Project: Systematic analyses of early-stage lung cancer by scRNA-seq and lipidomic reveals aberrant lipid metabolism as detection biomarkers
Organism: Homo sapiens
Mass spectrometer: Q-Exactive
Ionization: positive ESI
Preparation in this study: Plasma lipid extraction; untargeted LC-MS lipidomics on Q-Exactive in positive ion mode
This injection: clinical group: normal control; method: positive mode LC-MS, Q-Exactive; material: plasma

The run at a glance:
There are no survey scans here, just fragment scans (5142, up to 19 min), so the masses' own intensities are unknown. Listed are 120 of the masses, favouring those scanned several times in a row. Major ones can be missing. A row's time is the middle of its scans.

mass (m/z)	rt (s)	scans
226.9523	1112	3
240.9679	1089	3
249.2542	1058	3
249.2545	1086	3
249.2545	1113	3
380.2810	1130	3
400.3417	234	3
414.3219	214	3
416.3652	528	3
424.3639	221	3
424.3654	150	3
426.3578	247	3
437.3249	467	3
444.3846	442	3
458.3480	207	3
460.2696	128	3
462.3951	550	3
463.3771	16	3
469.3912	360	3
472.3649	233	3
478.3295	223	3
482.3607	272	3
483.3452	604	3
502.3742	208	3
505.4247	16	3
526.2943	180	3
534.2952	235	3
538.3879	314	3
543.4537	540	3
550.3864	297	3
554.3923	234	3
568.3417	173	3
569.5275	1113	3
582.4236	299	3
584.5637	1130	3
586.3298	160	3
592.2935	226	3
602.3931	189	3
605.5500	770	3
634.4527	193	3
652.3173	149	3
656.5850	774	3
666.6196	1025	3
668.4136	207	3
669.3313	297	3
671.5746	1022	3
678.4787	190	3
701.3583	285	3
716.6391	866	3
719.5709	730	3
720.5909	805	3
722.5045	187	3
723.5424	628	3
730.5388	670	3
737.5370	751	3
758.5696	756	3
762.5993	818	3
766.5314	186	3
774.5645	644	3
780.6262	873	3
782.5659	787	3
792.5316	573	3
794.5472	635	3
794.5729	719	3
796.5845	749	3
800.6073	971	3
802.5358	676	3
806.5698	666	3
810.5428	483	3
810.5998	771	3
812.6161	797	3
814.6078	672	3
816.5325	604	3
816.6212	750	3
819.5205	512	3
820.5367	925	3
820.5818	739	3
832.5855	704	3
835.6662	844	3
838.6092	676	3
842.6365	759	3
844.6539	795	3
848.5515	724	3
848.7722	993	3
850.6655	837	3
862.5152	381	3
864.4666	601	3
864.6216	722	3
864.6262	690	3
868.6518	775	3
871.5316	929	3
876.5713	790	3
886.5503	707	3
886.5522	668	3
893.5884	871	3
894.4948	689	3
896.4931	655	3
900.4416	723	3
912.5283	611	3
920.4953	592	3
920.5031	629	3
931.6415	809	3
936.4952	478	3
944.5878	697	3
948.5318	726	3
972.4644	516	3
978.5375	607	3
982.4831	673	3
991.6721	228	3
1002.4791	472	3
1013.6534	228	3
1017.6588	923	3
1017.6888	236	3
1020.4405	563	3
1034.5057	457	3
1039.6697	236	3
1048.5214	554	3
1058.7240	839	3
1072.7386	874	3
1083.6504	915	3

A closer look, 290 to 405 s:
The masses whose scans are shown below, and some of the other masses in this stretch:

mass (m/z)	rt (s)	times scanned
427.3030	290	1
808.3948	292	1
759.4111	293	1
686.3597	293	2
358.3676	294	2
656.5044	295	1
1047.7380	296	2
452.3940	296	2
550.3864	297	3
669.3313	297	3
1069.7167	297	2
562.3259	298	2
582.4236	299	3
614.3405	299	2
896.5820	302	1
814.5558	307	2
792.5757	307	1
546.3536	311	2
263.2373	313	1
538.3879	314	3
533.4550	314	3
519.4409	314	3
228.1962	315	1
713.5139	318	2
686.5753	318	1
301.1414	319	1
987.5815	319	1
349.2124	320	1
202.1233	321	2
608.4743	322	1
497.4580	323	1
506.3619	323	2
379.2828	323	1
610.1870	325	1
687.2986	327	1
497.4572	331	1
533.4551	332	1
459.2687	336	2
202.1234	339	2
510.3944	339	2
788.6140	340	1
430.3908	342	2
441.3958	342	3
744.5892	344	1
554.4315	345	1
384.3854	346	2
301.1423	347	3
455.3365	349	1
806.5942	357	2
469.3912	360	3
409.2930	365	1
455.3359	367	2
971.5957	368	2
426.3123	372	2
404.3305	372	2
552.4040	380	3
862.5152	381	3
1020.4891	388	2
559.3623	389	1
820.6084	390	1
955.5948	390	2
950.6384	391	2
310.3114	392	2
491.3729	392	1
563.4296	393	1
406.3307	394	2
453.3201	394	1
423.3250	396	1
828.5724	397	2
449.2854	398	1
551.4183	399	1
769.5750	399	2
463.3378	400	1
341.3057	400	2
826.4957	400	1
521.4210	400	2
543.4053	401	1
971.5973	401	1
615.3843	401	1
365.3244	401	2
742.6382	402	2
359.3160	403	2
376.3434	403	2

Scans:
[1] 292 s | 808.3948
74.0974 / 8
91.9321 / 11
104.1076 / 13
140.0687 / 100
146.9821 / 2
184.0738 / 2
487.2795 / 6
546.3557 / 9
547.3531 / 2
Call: Low-mass fragments fit 104.1076 C5H14NO+, 74.0974 C4H12N+.

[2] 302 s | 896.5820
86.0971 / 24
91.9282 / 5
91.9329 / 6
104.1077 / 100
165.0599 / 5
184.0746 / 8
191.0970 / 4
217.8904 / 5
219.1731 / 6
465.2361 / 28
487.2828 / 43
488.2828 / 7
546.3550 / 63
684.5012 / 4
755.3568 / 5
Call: Low-mass fragments fit 104.1077 C5H14NO+, 86.0971 C5H12N+.

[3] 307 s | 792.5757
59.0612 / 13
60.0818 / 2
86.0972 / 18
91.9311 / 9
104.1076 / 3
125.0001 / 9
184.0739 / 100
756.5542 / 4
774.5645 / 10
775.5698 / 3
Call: Lipid PC 34:1;O2 (C42H82NO10P, [M+H]+); chains and positions are not fixed. Estimated probability 0.94.
Peak formulas, by exact mass:
774.5645 C42H81NO9P+ (H2O lost)
184.0739 C5H15NO4P+
125.0001 C2H6O4P+
86.0972 C5H12N+

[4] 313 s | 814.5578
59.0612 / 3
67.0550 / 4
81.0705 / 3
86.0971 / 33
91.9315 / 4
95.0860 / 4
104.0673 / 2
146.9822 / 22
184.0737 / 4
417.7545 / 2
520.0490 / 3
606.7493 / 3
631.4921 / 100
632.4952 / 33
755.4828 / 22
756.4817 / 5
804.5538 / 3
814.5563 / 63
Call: Comes out with scan 3, and the two masses fit one molecule, C42H82NO10P, as [M+H]+ there and [M+Na]+ here. Likely the lipid PC 34:1;O2 (C42H82NO10P, [M+Na]+). Estimated probability 0.79.
Peak formulas, by exact mass:
814.5563 C42H82NNaO10P+ precursor
756.4817 C38H72NNaO10P+ (C4H10 lost)
755.4828 C39H73NaO10P+ (C3H9N lost)
146.9822 C2H5NaO4P+
86.0971 C5H12N+

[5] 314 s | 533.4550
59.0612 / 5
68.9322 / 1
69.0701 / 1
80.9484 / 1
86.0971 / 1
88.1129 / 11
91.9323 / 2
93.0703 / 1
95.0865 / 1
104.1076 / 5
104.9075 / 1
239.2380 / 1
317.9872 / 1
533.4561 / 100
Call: Low-mass fragments fit 104.1076 C5H14NO+, 95.0865 C7H11+, 93.0703 C7H9+, 88.1129 C5H14N+, 86.0971 C5H12N+, 69.0701 C5H9+, 59.0612 C2H7N2+.

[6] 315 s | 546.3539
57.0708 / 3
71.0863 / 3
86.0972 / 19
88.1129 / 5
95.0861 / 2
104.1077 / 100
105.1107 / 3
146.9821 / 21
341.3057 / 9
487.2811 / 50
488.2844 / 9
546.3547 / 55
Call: C26H54NNaO7P+; most likely C26H54NO7P as [M+Na]+. No structure assigned. Estimated probability 0.98.
Peak formulas, by exact mass:
546.3547 C26H54NNaO7P+ precursor
487.2811 C23H45NaO7P+ (C3H9N lost)
341.3057 C21H41O3+
146.9821 C2H5NaO4P+
104.1077 C5H14NO+
88.1129 C5H14N+
86.0972 C5H12N+

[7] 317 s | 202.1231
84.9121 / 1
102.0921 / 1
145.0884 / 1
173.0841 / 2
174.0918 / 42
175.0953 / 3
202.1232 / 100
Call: [M+H]+ of C13H15NO; best candidate, uncertain: 6-ethoxy-2,4-dimethylquinoline, CCOc1ccc2nc(C)cc(C)c2c1. Estimated probability 0.66.
Structure candidates for C13H15NO [M+H]+, most likely first:
6-ethoxy-2,4-dimethylquinoline, CCOc1ccc2nc(C)cc(C)c2c1 0.66
something else 0.34
Peak formulas, by exact mass:
202.1232 C13H16NO+ precursor
174.0918 C11H12NO+ (C2H4 lost)

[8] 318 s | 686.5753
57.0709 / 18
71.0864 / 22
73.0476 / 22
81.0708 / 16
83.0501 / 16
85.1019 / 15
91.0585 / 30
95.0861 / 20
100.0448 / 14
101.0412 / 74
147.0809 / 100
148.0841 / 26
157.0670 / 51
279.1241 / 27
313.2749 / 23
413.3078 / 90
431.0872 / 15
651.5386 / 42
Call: Fragments are those of a diacylglycerol. Mass fits DG 16:0_24:6, C43H72O5, as [M+NH4]+.
Peak formulas, by exact mass:
651.5386 C43H71O4+ (H2O + NH3 lost)
413.3078 C27H41O3+
313.2749 C19H37O3+
279.1241 C15H19O5+
157.0670 C11H9O+
147.0809 C10H11O+
95.0861 C7H11+
85.1019 C6H13+
83.0501 C5H7O+
81.0708 C6H9+
71.0864 C5H11+
57.0709 C4H9+

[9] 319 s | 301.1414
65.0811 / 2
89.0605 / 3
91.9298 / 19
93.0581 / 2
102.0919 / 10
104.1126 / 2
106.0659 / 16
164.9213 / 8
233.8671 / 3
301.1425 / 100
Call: Low-mass fragments fit 106.0659 C7H8N+, 89.0605 C4H9O2+.

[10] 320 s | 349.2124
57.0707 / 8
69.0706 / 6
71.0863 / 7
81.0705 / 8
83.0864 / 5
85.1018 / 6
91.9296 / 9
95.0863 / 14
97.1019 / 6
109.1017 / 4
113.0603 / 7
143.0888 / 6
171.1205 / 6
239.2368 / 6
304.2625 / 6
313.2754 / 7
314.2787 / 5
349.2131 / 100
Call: Low-mass fragments fit 109.1017 C8H13+, 97.1019 C7H13+, 95.0863 C7H11+, 85.1018 C6H13+, 83.0864 C6H11+, 81.0705 C6H9+, 71.0863 C5H11+, 69.0706 C5H9+, 57.0707 C4H9+.

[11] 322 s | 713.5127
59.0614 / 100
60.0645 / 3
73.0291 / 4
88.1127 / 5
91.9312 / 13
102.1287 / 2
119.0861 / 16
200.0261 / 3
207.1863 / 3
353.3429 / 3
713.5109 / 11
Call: Appears at about the same time as scan 8, and the two masses fit one molecule, C43H72O5, as [M+NH4]+ there and [M+2Na-H]+ here. Going by this scan only: Low-mass fragments fit 119.0861 C9H11+, 88.1127 C5H14N+, 59.0614 C2H7N2+.

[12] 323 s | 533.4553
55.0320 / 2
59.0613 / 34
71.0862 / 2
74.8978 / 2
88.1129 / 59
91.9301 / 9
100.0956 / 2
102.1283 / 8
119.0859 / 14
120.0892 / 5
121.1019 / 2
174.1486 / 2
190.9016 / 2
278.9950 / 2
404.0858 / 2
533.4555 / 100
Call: Ion formula C32H62NaO4+; adduct and structure open. Another ion of the same compound would help confirm this.

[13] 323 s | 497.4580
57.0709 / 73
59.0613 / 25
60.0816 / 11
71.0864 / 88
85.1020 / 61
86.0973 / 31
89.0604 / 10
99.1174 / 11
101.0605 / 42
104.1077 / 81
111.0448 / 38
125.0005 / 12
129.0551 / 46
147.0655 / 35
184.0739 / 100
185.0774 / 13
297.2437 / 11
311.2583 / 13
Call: Low-mass fragments fit 104.1077 C5H14NO+, 99.1174 C7H15+, 89.0604 C4H9O2+, 86.0973 C5H12N+, 85.1020 C6H13+, 71.0864 C5H11+, 60.0816 C3H10N+, 59.0613 C2H7N2+, 57.0709 C4H9+.

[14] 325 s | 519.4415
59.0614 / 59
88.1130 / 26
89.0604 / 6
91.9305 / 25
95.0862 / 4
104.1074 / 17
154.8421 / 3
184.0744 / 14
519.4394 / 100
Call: Ion formula C31H60NaO4+; adduct and structure open. Another ion of the same compound would help confirm this. Some main peaks are unassigned, so the spectrum may be mixed.

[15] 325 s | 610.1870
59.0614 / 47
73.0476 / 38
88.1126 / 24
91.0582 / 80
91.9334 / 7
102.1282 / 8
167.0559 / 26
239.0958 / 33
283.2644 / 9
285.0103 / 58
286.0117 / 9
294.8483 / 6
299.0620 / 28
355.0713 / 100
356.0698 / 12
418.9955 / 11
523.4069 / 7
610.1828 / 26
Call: Likely siloxane background ion. Estimated probability 0.95.

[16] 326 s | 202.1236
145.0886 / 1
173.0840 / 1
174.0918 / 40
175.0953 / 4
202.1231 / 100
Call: [M+H]+ of C13H15NO; best candidate, uncertain: 6-ethoxy-2,4-dimethylquinoline, CCOc1ccc2nc(C)cc(C)c2c1. Estimated probability 0.67.
Structure candidates for C13H15NO [M+H]+, most likely first:
6-ethoxy-2,4-dimethylquinoline, CCOc1ccc2nc(C)cc(C)c2c1 0.67
something else 0.33
Peak formulas, by exact mass:
202.1231 C13H16NO+ precursor
174.0918 C11H12NO+ (C2H4 lost)

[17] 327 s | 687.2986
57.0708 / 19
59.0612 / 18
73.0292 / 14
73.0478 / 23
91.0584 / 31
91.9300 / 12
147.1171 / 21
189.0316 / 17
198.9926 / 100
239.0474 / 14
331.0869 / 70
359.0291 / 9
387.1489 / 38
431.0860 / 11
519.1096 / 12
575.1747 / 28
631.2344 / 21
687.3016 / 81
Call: Low-mass fragments fit 73.0292 C3H5O2+, 59.0612 C2H7N2+, 57.0708 C4H9+.

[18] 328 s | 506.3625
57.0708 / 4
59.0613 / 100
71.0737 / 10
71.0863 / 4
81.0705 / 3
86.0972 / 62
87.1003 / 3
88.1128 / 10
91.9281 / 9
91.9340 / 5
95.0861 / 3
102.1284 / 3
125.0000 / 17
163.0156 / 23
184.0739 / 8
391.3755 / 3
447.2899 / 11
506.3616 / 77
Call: Best ion formula, uncertain: C26H53NO6P+. A better scan would help confirm this. Estimated probability 0.81.
Peak formulas, by exact mass:
506.3616 C26H53NO6P+ precursor
447.2899 C23H44O6P+ (C3H9N lost)
184.0739 C5H15NO4P+
163.0156 C5H8O4P+
125.0000 C2H6O4P+
88.1128 C5H14N+
86.0972 C5H12N+
71.0863 C5H11+
57.0708 C4H9+

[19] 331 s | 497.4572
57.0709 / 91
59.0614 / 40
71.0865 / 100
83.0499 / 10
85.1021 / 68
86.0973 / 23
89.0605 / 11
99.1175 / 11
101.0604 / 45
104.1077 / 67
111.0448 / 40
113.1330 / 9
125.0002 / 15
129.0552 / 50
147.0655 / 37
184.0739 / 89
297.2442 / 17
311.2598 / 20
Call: Low-mass fragments fit 113.1330 C8H17+, 104.1077 C5H14NO+, 99.1175 C7H15+, 89.0605 C4H9O2+, 86.0973 C5H12N+, 85.1021 C6H13+, 71.0865 C5H11+, 59.0614 C2H7N2+, 57.0709 C4H9+.

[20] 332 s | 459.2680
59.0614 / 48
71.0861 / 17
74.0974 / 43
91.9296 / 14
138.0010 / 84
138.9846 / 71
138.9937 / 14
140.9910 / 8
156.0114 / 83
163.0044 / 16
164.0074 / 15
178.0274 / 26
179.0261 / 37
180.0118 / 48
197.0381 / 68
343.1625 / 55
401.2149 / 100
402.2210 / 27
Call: Low-mass fragments fit 74.0974 C4H12N+, 71.0861 C5H11+, 59.0614 C2H7N2+.

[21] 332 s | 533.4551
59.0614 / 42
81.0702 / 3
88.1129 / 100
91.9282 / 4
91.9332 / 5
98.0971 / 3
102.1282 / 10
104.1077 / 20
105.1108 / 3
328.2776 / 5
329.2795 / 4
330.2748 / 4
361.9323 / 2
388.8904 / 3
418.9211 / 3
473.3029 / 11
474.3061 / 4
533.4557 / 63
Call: Ion formula C32H62NaO4+; adduct and structure open. Another ion of the same compound would help confirm this. Some main peaks are unassigned, so the spectrum may be mixed.

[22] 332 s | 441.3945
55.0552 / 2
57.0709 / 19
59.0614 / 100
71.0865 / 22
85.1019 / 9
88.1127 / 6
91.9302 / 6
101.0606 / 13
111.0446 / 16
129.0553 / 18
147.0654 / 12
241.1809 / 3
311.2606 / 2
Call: C27H53O4+; most likely C27H52O4 as [M+H]+. No structure assigned. Some main peaks are unassigned, so the spectrum may be mixed.

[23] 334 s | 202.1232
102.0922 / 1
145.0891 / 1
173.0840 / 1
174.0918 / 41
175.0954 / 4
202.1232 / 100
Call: [M+H]+ of C13H15NO; best candidate, uncertain: 6-ethoxy-2,4-dimethylquinoline, CCOc1ccc2nc(C)cc(C)c2c1. Estimated probability 0.67.
Structure candidates for C13H15NO [M+H]+, most likely first:
6-ethoxy-2,4-dimethylquinoline, CCOc1ccc2nc(C)cc(C)c2c1 0.67
something else 0.33
Peak formulas, by exact mass:
202.1232 C13H16NO+ precursor
174.0918 C11H12NO+ (C2H4 lost)

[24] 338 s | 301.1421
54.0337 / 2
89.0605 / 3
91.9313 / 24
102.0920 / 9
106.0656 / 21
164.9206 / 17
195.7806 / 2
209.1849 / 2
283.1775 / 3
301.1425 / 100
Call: Low-mass fragments fit 106.0656 C7H8N+, 89.0605 C4H9O2+, 54.0337 C3H4N+.

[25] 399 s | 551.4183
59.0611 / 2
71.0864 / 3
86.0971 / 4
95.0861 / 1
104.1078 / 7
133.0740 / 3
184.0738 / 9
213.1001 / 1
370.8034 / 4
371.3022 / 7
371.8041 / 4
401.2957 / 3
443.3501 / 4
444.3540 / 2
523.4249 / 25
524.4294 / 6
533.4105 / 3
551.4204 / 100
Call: Best ion formula, uncertain: C28H60N2O6P+. Estimated probability 0.75.
Structure candidates for C28H59N2O6P [M+H]+, most likely first:
CCCCCCCCCCCCCCCCCC(=O)NCC(COP(=O)([O-])OCC[N+](C)(C)C)OCC 0.17
something else 0.83
Peak formulas, by exact mass:
551.4204 C28H60N2O6P+ precursor
533.4105 C28H58N2O5P+ (H2O lost)
523.4249 C27H60N2O5P+ (CO lost)
213.1001 C6H18N2O4P+
184.0738 C5H15NO4P+
104.1078 C5H14NO+
95.0861 C7H11+
86.0971 C5H12N+
71.0864 C5H11+
59.0611 C2H7N2+

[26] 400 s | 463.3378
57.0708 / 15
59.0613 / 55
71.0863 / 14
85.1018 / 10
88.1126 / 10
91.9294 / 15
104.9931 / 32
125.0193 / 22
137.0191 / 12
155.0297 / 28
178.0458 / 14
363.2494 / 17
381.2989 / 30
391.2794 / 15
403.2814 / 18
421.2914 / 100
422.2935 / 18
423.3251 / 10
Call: Formula candidates: C23H47N2O7+ 0.24. Neutral losses: C3H6 to 421.2914. Low-mass fragments fit 88.1126 C5H14N+, 85.1018 C6H13+, 71.0863 C5H11+, 59.0613 C2H7N2+, 57.0708 C4H9+.

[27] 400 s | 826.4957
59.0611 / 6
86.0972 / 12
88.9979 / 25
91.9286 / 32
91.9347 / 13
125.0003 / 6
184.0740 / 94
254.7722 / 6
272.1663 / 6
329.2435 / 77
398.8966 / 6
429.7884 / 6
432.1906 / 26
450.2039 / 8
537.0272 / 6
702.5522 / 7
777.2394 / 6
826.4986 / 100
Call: Low-mass fragments fit 86.0972 C5H12N+, 59.0611 C2H7N2+.

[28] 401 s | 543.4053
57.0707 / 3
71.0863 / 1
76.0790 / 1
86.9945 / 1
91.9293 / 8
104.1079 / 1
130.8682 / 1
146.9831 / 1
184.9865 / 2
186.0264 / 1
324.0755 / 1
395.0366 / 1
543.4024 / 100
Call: Best ion formula, uncertain: C32H56NaO5+. Another ion of the same compound would help confirm this.

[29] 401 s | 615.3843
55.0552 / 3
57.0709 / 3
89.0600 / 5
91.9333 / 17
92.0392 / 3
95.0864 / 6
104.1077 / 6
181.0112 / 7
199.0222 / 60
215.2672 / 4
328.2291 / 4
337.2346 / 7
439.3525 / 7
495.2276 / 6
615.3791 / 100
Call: Neutral losses: C6H8O6 to 439.3525. Low-mass fragments fit 104.1077 C5H14NO+, 95.0864 C7H11+, 89.0600 C4H9O2+, 57.0709 C4H9+, 55.0552 C4H7+.

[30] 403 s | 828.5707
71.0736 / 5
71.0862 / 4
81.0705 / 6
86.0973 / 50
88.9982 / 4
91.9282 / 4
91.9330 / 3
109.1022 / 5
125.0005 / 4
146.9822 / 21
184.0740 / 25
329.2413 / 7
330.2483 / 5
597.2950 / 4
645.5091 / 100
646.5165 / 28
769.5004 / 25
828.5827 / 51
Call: Tentatively the lipid PC 35:1;O2 (C43H84NO10P, [M+Na]+). Estimated probability 0.57.
Peak formulas, by exact mass:
828.5827 C43H84NNaO10P+ precursor
769.5004 C40H75NaO10P+ (C3H9N lost)
146.9822 C2H5NaO4P+
109.1022 C8H13+
86.0973 C5H12N+
81.0705 C6H9+

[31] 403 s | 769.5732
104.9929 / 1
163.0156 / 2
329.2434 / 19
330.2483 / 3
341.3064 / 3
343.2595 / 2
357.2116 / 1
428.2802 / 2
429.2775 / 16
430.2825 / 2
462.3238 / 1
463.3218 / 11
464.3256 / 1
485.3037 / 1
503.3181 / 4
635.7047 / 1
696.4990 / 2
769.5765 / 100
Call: Best ion formula, uncertain: C42H83NaO8P+. Another ion of the same compound would help confirm this. Estimated probability 0.65.
Peak formulas, by exact mass:
769.5765 C42H83NaO8P+ precursor
485.3037 C24H47NaO6P+
341.3064 C21H41O3+

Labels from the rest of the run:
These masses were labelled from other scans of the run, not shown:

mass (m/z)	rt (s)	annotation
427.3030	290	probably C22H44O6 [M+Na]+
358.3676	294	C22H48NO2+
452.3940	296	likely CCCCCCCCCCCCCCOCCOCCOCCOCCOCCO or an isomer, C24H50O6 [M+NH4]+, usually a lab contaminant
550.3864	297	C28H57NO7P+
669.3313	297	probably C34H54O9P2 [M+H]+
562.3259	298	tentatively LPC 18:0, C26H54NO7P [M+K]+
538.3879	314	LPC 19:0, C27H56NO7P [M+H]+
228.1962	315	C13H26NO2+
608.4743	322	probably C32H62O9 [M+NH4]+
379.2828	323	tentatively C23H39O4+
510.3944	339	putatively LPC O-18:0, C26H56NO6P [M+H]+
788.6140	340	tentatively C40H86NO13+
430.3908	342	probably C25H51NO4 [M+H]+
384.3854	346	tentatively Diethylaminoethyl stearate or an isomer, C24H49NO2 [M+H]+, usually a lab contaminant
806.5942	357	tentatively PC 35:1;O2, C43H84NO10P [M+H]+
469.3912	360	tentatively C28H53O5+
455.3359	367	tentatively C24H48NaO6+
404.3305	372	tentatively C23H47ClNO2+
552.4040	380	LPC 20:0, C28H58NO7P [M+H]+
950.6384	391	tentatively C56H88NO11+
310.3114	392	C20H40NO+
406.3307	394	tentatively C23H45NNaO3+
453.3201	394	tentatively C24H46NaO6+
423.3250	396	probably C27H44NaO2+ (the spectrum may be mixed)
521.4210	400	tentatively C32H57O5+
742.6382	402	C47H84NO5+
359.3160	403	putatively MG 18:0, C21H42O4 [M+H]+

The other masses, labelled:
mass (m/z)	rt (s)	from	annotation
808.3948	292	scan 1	no label
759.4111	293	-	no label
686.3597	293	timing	probably [M+NH4]+ of the molecule that gives 669.3313 (C34H54O9P2)
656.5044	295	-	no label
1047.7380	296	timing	probably [2M+H]+ of the molecule that gives 562.3259 (tentatively LPC 18:0)
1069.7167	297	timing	probably [2M+Na]+ of the molecule that gives 562.3259 (tentatively LPC 18:0)
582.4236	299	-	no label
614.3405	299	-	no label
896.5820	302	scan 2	no label
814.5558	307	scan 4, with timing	probably [M+Na]+ of the molecule that gives 792.5757 (PC 34:1;O2)
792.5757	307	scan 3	PC 34:1;O2, C42H82NO10P [M+H]+
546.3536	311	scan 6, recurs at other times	probably C26H54NO7P [M+Na]+ (perhaps background, or a peak's tail)
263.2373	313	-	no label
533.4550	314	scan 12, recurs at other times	probably C32H62NaO4+ (perhaps background, or a peak's tail)
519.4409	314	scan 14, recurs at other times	probably C31H60NaO4+ (the spectrum may be mixed) (perhaps background, or a peak's tail)
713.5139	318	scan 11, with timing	probably [M+2Na-H]+ of the molecule that gives 686.5753 (DG 16:0_24:6)
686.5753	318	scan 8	DG 16:0_24:6, C43H72O5 [M+NH4]+
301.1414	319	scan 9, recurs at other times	no label (perhaps background, or a peak's tail)
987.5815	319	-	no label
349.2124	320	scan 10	no label
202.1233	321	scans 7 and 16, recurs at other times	tentatively 6-ethoxy-2,4-dimethylquinoline, C13H15NO [M+H]+ (perhaps background, or a peak's tail)
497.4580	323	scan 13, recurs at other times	no label (perhaps background, or a peak's tail)
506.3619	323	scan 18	tentatively C26H53NO6P+
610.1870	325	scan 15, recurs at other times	probably a siloxane background ion (perhaps background, or a peak's tail)
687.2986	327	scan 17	no label
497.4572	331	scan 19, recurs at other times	no label (perhaps background, or a peak's tail)
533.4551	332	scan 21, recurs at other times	probably C32H62NaO4+ (the spectrum may be mixed) (perhaps background, or a peak's tail)
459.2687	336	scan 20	no label
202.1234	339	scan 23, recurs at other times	tentatively 6-ethoxy-2,4-dimethylquinoline, C13H15NO [M+H]+ (perhaps background, or a peak's tail)
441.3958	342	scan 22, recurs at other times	probably C27H52O4 [M+H]+ (the spectrum may be mixed) (perhaps background, or a peak's tail)
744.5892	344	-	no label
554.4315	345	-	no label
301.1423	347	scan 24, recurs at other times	no label (perhaps background, or a peak's tail)
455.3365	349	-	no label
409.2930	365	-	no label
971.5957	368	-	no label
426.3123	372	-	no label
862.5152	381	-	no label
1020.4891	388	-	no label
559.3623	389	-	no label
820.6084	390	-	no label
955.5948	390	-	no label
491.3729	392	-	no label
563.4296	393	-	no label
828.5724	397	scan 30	tentatively PC 35:1;O2, C43H84NO10P [M+Na]+
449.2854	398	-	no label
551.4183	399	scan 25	tentatively C28H60N2O6P+
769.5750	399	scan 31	tentatively C42H83NaO8P+
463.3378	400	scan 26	no label
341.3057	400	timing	probably [M+H-H2O]+ of the molecule that gives 359.3160 (putatively MG 18:0)
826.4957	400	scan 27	no label
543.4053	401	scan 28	tentatively C32H56NaO5+
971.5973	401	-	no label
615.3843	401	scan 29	no label
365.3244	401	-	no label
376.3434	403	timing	probably [M+NH4]+ of the molecule that gives 359.3160 (putatively MG 18:0)

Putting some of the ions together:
- At 297 s, 2 masses probably come from one molecule, C34H54O9P2: 669.3313 [M+H]+ and 686.3597 [M+NH4]+.
- At 298 s, 3 masses probably come from one molecule, tentatively LPC 18:0 (C26H54NO7P): 562.3259 [M+K]+, 1047.7380 [2M+H]+ and 1069.7167 [2M+Na]+.
- At 307 s, 2 masses probably come from one molecule, PC 34:1;O2 (C42H82NO10P): 792.5757 [M+H]+ and 814.5558 [M+Na]+.
- At 318 s, 2 masses probably come from one molecule, DG 16:0_24:6 (C43H72O5): 686.5753 [M+NH4]+ and 713.5139 [M+2Na-H]+.
- At 403 s, 3 masses probably come from one molecule, putatively MG 18:0 (C21H42O4): 359.3160 [M+H]+, 376.3434 [M+NH4]+ and 341.3057 [M+H-H2O]+.